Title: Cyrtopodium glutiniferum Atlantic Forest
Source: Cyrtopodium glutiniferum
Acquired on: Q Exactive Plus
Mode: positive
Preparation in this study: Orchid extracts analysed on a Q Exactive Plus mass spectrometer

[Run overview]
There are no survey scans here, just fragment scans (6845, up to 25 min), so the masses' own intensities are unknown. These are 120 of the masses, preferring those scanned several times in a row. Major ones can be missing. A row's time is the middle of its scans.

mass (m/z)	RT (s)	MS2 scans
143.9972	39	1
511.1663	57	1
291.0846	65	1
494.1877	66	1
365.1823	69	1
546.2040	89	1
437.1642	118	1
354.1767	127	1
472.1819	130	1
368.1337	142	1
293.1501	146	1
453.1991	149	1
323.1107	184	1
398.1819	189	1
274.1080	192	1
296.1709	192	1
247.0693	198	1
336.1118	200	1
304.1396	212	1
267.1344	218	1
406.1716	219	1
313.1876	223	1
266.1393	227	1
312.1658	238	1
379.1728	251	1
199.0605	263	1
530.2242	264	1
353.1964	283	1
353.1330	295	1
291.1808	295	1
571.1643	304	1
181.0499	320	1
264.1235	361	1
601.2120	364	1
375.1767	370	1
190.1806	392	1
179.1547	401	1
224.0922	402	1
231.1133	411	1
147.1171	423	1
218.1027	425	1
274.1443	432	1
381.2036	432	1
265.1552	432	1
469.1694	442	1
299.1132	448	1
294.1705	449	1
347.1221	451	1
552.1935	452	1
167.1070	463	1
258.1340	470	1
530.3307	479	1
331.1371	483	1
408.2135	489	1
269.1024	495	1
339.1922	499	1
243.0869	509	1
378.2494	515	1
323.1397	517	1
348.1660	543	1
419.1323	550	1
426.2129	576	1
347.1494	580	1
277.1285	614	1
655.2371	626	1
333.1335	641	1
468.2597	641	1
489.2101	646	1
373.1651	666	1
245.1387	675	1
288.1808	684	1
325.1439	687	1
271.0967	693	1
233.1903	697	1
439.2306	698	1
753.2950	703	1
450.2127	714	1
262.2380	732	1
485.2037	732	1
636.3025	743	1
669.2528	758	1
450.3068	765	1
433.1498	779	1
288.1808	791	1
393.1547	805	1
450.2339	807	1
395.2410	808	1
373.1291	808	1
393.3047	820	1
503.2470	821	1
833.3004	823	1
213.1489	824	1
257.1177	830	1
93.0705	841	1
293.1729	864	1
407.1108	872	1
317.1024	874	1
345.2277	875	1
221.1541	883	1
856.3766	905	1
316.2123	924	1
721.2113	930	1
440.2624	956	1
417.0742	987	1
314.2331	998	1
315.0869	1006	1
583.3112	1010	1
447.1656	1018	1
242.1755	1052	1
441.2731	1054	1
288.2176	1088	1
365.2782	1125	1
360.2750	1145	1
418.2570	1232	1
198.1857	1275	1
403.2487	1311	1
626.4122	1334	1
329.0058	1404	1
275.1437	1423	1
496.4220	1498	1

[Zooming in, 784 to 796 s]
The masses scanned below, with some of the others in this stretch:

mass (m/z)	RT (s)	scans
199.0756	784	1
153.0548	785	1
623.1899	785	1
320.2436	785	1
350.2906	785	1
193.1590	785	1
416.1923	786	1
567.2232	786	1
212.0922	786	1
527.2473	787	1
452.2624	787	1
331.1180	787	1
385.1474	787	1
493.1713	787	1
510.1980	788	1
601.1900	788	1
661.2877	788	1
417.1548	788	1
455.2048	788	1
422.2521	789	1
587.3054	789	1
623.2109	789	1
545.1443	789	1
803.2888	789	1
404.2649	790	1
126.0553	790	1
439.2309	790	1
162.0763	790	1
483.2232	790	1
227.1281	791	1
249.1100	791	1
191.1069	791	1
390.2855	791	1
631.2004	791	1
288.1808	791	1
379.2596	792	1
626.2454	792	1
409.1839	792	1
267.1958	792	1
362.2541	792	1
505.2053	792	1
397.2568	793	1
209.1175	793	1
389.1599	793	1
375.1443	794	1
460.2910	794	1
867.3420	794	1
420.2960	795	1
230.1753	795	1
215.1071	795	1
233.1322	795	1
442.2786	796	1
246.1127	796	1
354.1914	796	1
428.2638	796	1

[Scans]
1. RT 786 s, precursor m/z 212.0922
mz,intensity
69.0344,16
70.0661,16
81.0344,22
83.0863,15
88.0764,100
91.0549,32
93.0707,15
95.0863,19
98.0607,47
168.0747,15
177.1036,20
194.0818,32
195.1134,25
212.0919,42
The ion is C10H14NO4+. (p = 0.99).
Peak formulas, by exact mass: 212.0919 C10H14NO4+ (precursor); 194.0818 C10H12NO3+ (H2O lost); 98.0607 C5H8NO+ (C5H6O3 lost); 95.0863 C7H11+ (C3H3NO4 lost); 93.0707 C7H9+ (C3H5NO4 lost); 91.0549 C7H7+ (C3H7NO4 lost); 88.0764 C4H10NO+ (C6H4O3 lost); 83.0863 C6H11+ (C4H3NO4 lost); 81.0344 C5H5O+ (C5H9NO3 lost); 70.0661 C4H8N+ (C6H6O4 lost); 69.0344 C4H5O+ (C6H9NO3 lost)

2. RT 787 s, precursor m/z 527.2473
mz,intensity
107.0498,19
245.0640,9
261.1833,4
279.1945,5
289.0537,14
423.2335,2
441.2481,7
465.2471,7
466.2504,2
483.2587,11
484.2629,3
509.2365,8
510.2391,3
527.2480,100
Ion C24H40NaO11+, likely [M+Na]+ of C24H40O11; structure open. (p = 0.98). Class: Prenol lipids.
Peak formulas, by exact mass: 527.2480 C24H40NaO11+ (precursor); 483.2587 C23H40NaO9+ (CO2 lost); 465.2471 C23H38NaO8+ (CH2O3 lost); 441.2481 C21H38NaO8+ (C3H2O3 lost); 289.0537 C9H14NaO9+; 279.1945 C15H28NaO3+; 261.1833 C15H26NaO2+; 245.0640 C8H14NaO7+; 107.0498 C7H7O+

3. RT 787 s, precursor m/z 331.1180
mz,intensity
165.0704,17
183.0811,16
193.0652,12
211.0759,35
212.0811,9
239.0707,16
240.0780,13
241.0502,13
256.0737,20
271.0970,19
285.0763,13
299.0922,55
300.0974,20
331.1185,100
The ion is C18H19O6+. (p = 1.00).
Peak formulas, by exact mass: 331.1185 C18H19O6+ (precursor); 299.0922 C17H15O5+ (CH4O lost); 271.0970 C16H15O4+ (C2H4O2 lost); 256.0737 C15H12O4+•; 241.0502 C14H9O4+ (C4H10O2 lost); 239.0707 C15H11O3+ (C3H8O3 lost); 211.0759 C14H11O2+ (C4H8O4 lost); 193.0652 C14H9O+ (C4H10O5 lost); 183.0811 C13H11O+ (C5H8O5 lost); 165.0704 C13H9+ (C5H10O6 lost)

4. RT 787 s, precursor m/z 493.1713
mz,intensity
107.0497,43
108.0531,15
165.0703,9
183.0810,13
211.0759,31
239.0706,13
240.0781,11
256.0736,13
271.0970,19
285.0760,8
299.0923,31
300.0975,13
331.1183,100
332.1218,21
The ion is C24H29O11+. (p = 0.99).
Peak formulas, by exact mass: 331.1183 C18H19O6+ (C6H10O5 lost); 299.0923 C17H15O5+ (C7H14O6 lost); 271.0970 C16H15O4+; 256.0736 C15H12O4+•; 239.0706 C15H11O3+; 211.0759 C14H11O2+; 183.0810 C13H11O+; 165.0703 C13H9+; 107.0497 C7H7O+

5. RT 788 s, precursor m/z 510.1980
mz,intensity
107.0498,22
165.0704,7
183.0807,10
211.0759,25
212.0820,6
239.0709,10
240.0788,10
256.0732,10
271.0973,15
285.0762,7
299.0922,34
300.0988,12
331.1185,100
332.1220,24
Ion C24H32NO11+, likely [M+NH4]+ of C24H28O11; structure open. (p = 0.99).
Peak formulas, by exact mass: 331.1185 C18H19O6+ (C6H13NO5 lost); 299.0922 C17H15O5+; 271.0973 C16H15O4+; 239.0709 C15H11O3+; 211.0759 C14H11O2+; 183.0807 C13H11O+; 165.0704 C13H9+; 107.0498 C7H7O+

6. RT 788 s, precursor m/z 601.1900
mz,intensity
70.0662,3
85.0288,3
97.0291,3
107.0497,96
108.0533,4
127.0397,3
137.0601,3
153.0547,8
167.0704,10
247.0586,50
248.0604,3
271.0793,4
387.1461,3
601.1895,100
Ion C28H34NaO13+, likely [M+Na]+ of C28H34O13; structure open. (p = 0.95).
Peak formulas, by exact mass: 601.1895 C28H34NaO13+ (precursor); 271.0793 C10H16NaO7+; 247.0586 C11H12NaO5+; 167.0704 C9H11O3+; 153.0547 C8H9O3+; 107.0497 C7H7O+

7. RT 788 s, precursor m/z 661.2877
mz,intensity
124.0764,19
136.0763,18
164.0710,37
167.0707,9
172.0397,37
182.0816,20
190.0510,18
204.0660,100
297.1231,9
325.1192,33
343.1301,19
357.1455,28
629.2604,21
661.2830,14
Ion C35H41N4O9+, likely [M+H]+ of C35H40N4O9; structure open. (p = 0.96).
Peak formulas, by exact mass: 661.2830 C35H41N4O9+ (precursor); 357.1455 C19H21N2O5+; 343.1301 C18H19N2O5+; 325.1192 C18H17N2O4+; 204.0660 C11H10NO3+; 190.0510 C10H8NO3+; 182.0816 C9H12NO3+; 172.0397 C10H6NO2+; 167.0707 C9H11O3+; 164.0710 C9H10NO2+; 136.0763 C8H10NO+; 124.0764 C7H10NO+

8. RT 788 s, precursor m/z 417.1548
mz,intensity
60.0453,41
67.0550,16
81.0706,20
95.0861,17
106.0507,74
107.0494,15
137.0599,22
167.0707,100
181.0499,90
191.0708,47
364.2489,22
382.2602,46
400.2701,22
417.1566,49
The ion is C22H25O8+. (p = 0.93).
Peak formulas, by exact mass: 417.1566 C22H25O8+ (precursor); 191.0708 C11H11O3+; 181.0499 C9H9O4+; 167.0707 C9H11O3+; 137.0599 C8H9O2+; 107.0494 C7H7O+; 95.0861 C7H11+; 81.0706 C6H9+; 67.0550 C5H7+

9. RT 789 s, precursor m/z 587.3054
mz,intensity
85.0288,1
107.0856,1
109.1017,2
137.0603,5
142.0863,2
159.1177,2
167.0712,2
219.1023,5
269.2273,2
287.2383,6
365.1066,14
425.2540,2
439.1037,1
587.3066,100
Ion C27H48NaO12+, likely [M+Na]+ of C27H48O12; structure open. This ion alone may not settle the call. (p = 0.78).
Peak formulas, by exact mass: 587.3066 C27H48NaO12+ (precursor); 425.2540 C21H38NaO7+ (C6H10O5 lost); 365.1066 C12H22NaO11+; 287.2383 C20H31O+; 269.2273 C20H29+; 219.1023 C13H15O3+; 167.0712 C9H11O3+; 159.1177 C12H15+; 137.0603 C8H9O2+; 109.1017 C8H13+; 107.0856 C8H11+; 85.0288 C4H5O2+

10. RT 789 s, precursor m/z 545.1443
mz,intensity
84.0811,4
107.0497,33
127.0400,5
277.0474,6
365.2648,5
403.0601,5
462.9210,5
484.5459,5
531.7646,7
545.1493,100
Fragments with one fitting formula: 127.0400 C6H7O3+, 107.0497 C7H7O+, 84.0811 C5H10N+.

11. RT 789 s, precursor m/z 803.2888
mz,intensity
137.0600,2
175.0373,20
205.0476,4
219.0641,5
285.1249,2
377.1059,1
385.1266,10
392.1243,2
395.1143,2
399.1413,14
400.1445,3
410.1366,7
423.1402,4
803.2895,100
Ion C41H48NaO15+, likely [M+Na]+ of C41H48O15; structure open. (p = 0.88).
Peak formulas, by exact mass: 803.2895 C41H48NaO15+ (precursor); 423.1402 C31H19O2+; 410.1366 C21H23NaO7+•; 399.1413 C29H19O2+; 395.1143 C22H19O7+; 392.1243 C21H21NaO6+•; 385.1266 C19H22NaO7+; 219.0641 C10H12NaO4+; 205.0476 C9H10NaO4+; 175.0373 C8H8NaO3+; 137.0600 C8H9O2+
Possible structures for C41H48O15 [M+Na]+ (probability): COc1cc(C(O)C(CO)Oc2ccc(C(O)C(CO)Oc3c(OC)cc(C4Oc5c(OC)cc(C=CCO)cc5C4CO)cc3OC)cc2OC)ccc1O (in silico), p=21%; something else, p=79%

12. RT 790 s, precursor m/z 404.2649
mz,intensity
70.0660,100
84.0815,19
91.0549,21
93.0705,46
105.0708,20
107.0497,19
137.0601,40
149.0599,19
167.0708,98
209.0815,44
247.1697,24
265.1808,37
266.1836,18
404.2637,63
Formula candidates: C20H38NO7+, score 0.72. Under C20H38NO7+: fragment formulas: 209.0815 C11H13O4+, 167.0708 C9H11O3+, 149.0599 C9H9O2+, 137.0601 C8H9O2+, 107.0497 C7H7O+, 105.0708 C8H9+, 93.0705 C7H9+, 91.0549 C7H7+.

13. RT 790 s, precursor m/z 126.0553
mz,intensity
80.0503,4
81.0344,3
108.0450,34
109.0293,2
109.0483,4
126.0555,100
The ion is C6H8NO2+. (p = 1.00).
Peak formulas, by exact mass: 126.0555 C6H8NO2+ (precursor); 109.0293 C6H5O2+ (NH3 lost); 108.0450 C6H6NO+ (H2O lost); 81.0344 C5H5O+ (CH3NO lost); 80.0503 C5H6N+ (CH2O2 lost)

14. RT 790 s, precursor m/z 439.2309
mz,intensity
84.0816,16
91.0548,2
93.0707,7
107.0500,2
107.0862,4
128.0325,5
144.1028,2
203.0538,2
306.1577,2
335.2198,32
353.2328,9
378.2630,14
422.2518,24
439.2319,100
Fragments with one fitting formula: 144.1028 C7H14NO2+, 107.0862 C8H11+, 107.0500 C7H7O+, 93.0707 C7H9+, 91.0548 C7H7+, 84.0816 C5H10N+. Commonly read as 84.0816 (lysine or pipecolate immonium), though other structures fit.

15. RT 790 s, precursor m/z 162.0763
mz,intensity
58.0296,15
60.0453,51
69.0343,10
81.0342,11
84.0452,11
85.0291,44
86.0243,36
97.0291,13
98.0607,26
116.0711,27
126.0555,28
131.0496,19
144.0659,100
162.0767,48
The ion is C6H12NO4+. (p = 1.00).
Peak formulas, by exact mass: 162.0767 C6H12NO4+ (precursor); 144.0659 C6H10NO3+ (H2O lost); 126.0555 C6H8NO2+ (2 H2O lost); 116.0711 C5H10NO2+ (CH2O2 lost); 98.0607 C5H8NO+ (CH2O2 + H2O lost); 97.0291 C5H5O2+; 86.0243 C3H4NO2+ (C3H8O2 lost); 85.0291 C4H5O2+ (C2H7NO2 lost); 84.0452 C4H6NO+ (C2H6O3 lost); 81.0342 C5H5O+; 69.0343 C4H5O+ (C2H7NO3 lost); 60.0453 C2H6NO+ (C4H6O3 lost); 58.0296 C2H4NO+ (C4H8O3 lost)
Possible structures (probability): 2-amino-3,4,5,6-tetrahydroxyhexanal, NC(C=O)C(O)C(O)C(O)CO as [M+H-H2O]+, p=11%; Glucosamine, NC1C(O)OC(CO)C(O)C1O as [M+H-H2O]+, p=5%; 3-amino-2,3-dideoxy-scyllo-inosose, NC1CC(=O)C(O)C(O)C1O as [M+H]+, p=3%; something else, p=81%

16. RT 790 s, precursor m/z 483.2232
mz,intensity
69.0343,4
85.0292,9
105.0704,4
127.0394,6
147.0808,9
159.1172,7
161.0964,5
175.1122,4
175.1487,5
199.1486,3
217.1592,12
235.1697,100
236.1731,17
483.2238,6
The ion is C24H35O10+. (p = 0.97).
Peak formulas, by exact mass: 483.2238 C24H35O10+ (precursor); 235.1697 C15H23O2+; 217.1592 C15H21O+; 175.1487 C13H19+; 161.0964 C11H13O+; 159.1172 C12H15+; 147.0808 C10H11O+; 127.0394 C6H7O3+; 85.0292 C4H5O2+

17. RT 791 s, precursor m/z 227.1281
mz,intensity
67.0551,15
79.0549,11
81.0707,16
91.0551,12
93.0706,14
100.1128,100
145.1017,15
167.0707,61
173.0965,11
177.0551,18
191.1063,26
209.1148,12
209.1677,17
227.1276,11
Ion C12H19O4+, likely [M+H]+ of C12H18O4; structure open. (p = 0.99).
Peak formulas, by exact mass: 227.1276 C12H19O4+ (precursor); 173.0965 C12H13O+ (3 H2O lost); 167.0707 C9H11O3+ (C3H8O lost); 145.1017 C11H13+; 93.0706 C7H9+ (C5H10O4 lost); 91.0551 C7H7+ (C5H12O4 lost); 81.0707 C6H9+ (C6H10O4 lost); 79.0549 C6H7+ (C6H12O4 lost); 67.0551 C5H7+ (C7H12O4 lost)

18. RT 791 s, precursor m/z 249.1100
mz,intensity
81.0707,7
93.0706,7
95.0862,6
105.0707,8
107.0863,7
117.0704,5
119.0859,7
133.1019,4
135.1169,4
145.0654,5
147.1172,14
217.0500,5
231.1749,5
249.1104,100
Ion C12H18NaO4+, likely [M+Na]+ of C12H18O4; structure open. This ion alone may not settle the call. (p = 0.92).
Peak formulas, by exact mass: 249.1104 C12H18NaO4+ (precursor); 147.1172 C11H15+ (CH3NaO4 lost); 145.0654 C10H9O+; 135.1169 C10H15+ (C2H3NaO4 lost); 133.1019 C10H13+ (C2H5NaO4 lost); 119.0859 C9H11+ (C3H7NaO4 lost); 117.0704 C9H9+; 107.0863 C8H11+ (C4H7NaO4 lost); 105.0707 C8H9+ (C4H9NaO4 lost); 95.0862 C7H11+ (C5H7NaO4 lost); 93.0706 C7H9+ (C5H9NaO4 lost); 81.0707 C6H9+ (C6H9NaO4 lost)

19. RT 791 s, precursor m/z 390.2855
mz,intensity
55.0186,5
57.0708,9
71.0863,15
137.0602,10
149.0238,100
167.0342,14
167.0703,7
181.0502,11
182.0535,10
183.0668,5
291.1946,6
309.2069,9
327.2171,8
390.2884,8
Fragments with one fitting formula: 149.0238 C8H5O3+, 71.0863 C5H11+. Commonly read as 149.0238 (phthalate), though other structures fit.

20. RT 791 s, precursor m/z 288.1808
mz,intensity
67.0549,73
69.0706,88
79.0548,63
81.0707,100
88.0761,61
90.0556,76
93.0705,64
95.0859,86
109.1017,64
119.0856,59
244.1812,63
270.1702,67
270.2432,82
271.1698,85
The ion is C14H26NO5+. (p = 1.00).
Peak formulas, by exact mass: 119.0856 C9H11+; 109.1017 C8H13+ (C6H13NO5 lost); 95.0859 C7H11+ (C7H15NO5 lost); 93.0705 C7H9+ (C7H17NO5 lost); 90.0556 C3H8NO2+ (C11H18O3 lost); 88.0761 C4H10NO+; 81.0707 C6H9+; 79.0548 C6H7+; 69.0706 C5H9+; 67.0549 C5H7+

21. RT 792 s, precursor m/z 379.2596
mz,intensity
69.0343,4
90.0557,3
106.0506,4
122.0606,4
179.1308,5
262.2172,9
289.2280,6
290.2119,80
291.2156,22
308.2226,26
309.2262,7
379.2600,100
Ion C21H35N2O4+, likely [M+H]+ of C21H34N2O4; structure open.

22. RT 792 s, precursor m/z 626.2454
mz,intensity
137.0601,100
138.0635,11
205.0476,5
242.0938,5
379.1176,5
Best ion formula, uncertain: C29H40NO14+. (p = 0.52).
Peak formulas, by exact mass: 137.0601 C8H9O2+
Possible structures for C29H36O14 [M+NH4]+ (probability): COc1ccc(CCC(=O)c2c(O)cc(OC3OC(C=O)C(O)C(O)C3OC3CC(C)C(O)C(O)C3O)cc2O)cc1O, p=12%; something else, p=88%

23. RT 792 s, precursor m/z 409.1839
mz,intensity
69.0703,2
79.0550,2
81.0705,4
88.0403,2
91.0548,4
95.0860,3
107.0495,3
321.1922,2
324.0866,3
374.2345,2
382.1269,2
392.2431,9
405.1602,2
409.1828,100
Fragments with one fitting formula: 107.0495 C7H7O+, 95.0860 C7H11+, 91.0548 C7H7+, 81.0705 C6H9+, 79.0550 C6H7+, 69.0703 C5H9+. Commonly read as 91.0548 (benzyl or tropylium), though other structures fit.

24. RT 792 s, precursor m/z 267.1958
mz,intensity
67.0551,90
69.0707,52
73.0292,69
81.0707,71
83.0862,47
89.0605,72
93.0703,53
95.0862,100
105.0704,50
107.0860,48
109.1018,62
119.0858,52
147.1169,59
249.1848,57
The ion is C16H27O3+. (p = 1.00).
Peak formulas, by exact mass: 147.1169 C11H15+ (C5H12O3 lost); 119.0858 C9H11+ (C7H16O3 lost); 109.1018 C8H13+ (C8H14O3 lost); 107.0860 C8H11+ (C8H16O3 lost); 105.0704 C8H9+ (C8H18O3 lost); 95.0862 C7H11+ (C9H16O3 lost); 93.0703 C7H9+ (C9H18O3 lost); 83.0862 C6H11+ (C10H16O3 lost); 81.0707 C6H9+ (C10H18O3 lost); 73.0292 C3H5O2+ (C13H22O lost); 69.0707 C5H9+ (C11H18O3 lost); 67.0551 C5H7+

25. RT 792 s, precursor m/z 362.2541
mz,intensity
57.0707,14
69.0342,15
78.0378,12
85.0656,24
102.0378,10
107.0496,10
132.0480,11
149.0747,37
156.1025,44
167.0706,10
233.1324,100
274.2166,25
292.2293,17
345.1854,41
The ion is C18H36NO6+. This scan alone may not settle the call. Some main peaks are unassigned, so the spectrum may be mixed.

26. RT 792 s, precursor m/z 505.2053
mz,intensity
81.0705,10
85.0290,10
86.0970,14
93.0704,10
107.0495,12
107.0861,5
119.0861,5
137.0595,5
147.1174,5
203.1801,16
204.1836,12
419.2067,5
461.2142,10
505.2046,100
Losses from the precursor: C3H2O3 to 419.2067. Fragments with one fitting formula: 147.1174 C11H15+, 119.0861 C9H11+, 107.0861 C8H11+, 107.0495 C7H7O+, 93.0704 C7H9+, 86.0970 C5H12N+, 85.0290 C4H5O2+, 81.0705 C6H9+. Commonly read as 86.0970 (leucine or isoleucine immonium), though other structures fit.

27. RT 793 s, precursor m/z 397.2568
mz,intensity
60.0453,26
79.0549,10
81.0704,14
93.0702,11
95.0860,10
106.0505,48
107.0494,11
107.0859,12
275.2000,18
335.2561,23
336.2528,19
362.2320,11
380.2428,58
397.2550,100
Fragments with one fitting formula: 107.0859 C8H11+, 107.0494 C7H7O+, 106.0505 C3H8NO3+, 95.0860 C7H11+, 93.0702 C7H9+, 81.0704 C6H9+, 79.0549 C6H7+.

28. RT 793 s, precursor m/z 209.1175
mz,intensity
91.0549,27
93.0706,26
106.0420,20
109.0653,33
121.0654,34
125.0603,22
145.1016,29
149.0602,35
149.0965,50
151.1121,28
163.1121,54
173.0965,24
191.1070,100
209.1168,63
Losses from the precursor: H2O to 191.1070, CH2O2 to 163.1121, C2H4O2 to 149.0965, CH2O2 + H2O to 145.1016. Fragments with one fitting formula: 151.1121 C10H15O+, 149.0965 C10H13O+, 145.1016 C11H13+, 125.0603 C7H9O2+, 121.0654 C8H9O+, 109.0653 C7H9O+, 93.0706 C7H9+, 91.0549 C7H7+. Commonly read as 91.0549 (benzyl or tropylium), though other structures fit.

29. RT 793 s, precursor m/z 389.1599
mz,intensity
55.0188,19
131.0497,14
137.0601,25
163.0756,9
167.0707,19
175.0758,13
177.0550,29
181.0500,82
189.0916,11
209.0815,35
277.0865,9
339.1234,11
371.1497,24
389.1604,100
The ion is C21H25O7+. (p = 1.00).
Peak formulas, by exact mass: 389.1604 C21H25O7+ (precursor); 371.1497 C21H23O6+ (H2O lost); 339.1234 C20H19O5+; 277.0865 C18H13O3+; 209.0815 C11H13O4+ (C10H12O3 lost); 189.0916 C12H13O2+; 181.0500 C9H9O4+; 177.0550 C10H9O3+; 175.0758 C11H11O2+; 167.0707 C9H11O3+; 163.0756 C10H11O2+; 137.0601 C8H9O2+; 131.0497 C9H7O+; 55.0188 C3H3O+

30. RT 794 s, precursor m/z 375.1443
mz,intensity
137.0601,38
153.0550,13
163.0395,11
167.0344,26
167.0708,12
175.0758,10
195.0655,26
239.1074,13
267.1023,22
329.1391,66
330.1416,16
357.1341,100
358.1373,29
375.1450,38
The ion is C20H23O7+. (p = 1.00).
Peak formulas, by exact mass: 375.1450 C20H23O7+ (precursor); 357.1341 C20H21O6+ (H2O lost); 329.1391 C19H21O5+ (CH2O2 lost); 267.1023 C17H15O3+ (C3H8O4 lost); 239.1074 C16H15O2+ (C4H8O5 lost); 195.0655 C10H11O4+ (C10H12O3 lost); 175.0758 C11H11O2+; 167.0708 C9H11O3+; 167.0344 C8H7O4+; 163.0395 C9H7O3+; 153.0550 C8H9O3+; 137.0601 C8H9O2+

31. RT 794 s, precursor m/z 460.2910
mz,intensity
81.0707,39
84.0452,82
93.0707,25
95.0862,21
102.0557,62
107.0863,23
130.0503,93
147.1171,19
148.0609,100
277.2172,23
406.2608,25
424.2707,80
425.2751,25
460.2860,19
Ion C23H42NO8+, likely [M+H]+ of C23H41NO8; structure open. (p = 0.90).
Peak formulas, by exact mass: 424.2707 C23H38NO6+ (2 H2O lost); 406.2608 C23H36NO5+ (3 H2O lost); 277.2172 C18H29O2+ (C5H13NO6 lost); 148.0609 C5H10NO4+; 147.1171 C11H15+; 130.0503 C5H8NO3+; 107.0863 C8H11+; 102.0557 C4H8NO2+; 95.0862 C7H11+; 93.0707 C7H9+; 84.0452 C4H6NO+; 81.0707 C6H9+

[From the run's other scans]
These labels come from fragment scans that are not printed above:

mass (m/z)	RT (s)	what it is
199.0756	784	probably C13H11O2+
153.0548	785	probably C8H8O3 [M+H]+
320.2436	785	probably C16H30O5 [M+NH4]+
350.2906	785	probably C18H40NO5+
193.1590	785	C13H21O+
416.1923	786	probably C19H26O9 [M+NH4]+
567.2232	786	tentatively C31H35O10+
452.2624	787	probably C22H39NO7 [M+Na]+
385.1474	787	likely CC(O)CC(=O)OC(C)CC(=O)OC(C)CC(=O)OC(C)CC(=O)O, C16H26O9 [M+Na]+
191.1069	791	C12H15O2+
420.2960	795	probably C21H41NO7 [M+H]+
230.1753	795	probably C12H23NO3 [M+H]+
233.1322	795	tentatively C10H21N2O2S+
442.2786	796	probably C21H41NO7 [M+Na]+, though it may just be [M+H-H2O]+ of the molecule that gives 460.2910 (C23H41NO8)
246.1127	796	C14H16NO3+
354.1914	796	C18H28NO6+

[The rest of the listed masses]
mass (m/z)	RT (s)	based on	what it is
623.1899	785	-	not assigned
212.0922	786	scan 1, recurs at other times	C10H14NO4+ (perhaps background, or a peak's tail)
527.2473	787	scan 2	probably C24H40O11 [M+Na]+
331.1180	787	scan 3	C18H19O6+
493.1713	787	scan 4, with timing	probably [M+H]+ of the molecule that gives 510.1980 (C24H28O11)
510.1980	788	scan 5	probably C24H28O11 [M+NH4]+
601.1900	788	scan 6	probably C28H34O13 [M+Na]+
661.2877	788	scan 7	probably C35H40N4O9 [M+H]+
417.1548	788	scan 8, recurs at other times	C22H25O8+ (perhaps background, or a peak's tail)
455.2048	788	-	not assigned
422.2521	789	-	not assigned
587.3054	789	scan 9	probably C27H48O12 [M+Na]+
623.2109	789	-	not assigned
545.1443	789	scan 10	not assigned
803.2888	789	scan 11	probably C41H48O15 [M+Na]+
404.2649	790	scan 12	not assigned
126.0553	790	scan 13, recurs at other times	C6H8NO2+ (perhaps background, or a peak's tail)
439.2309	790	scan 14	not assigned
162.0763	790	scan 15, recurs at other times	C6H12NO4+ (perhaps background, or a peak's tail)
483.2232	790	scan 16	C24H35O10+
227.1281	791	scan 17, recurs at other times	probably C12H18O4 [M+H]+ (perhaps background, or a peak's tail)
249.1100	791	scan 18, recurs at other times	probably C12H18O4 [M+Na]+ (perhaps background, or a peak's tail)
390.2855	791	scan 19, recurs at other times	not assigned (perhaps background, or a peak's tail)
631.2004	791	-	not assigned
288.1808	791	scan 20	C14H26NO5+
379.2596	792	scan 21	probably C21H34N2O4 [M+H]+
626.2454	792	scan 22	tentatively C29H40NO14+
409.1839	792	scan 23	not assigned
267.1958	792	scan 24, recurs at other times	C16H27O3+ (perhaps background, or a peak's tail)
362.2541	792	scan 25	probably C18H36NO6+ (the spectrum may be mixed)
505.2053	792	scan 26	not assigned
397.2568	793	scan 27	not assigned
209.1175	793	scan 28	not assigned
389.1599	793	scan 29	C21H25O7+
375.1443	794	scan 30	C20H23O7+
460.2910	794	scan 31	probably C23H41NO8 [M+H]+
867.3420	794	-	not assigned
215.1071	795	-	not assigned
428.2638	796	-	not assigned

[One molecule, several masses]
- At 788 s, 2 masses probably come from one molecule, C24H28O11: 510.1980 [M+NH4]+ and 493.1713 [M+H]+.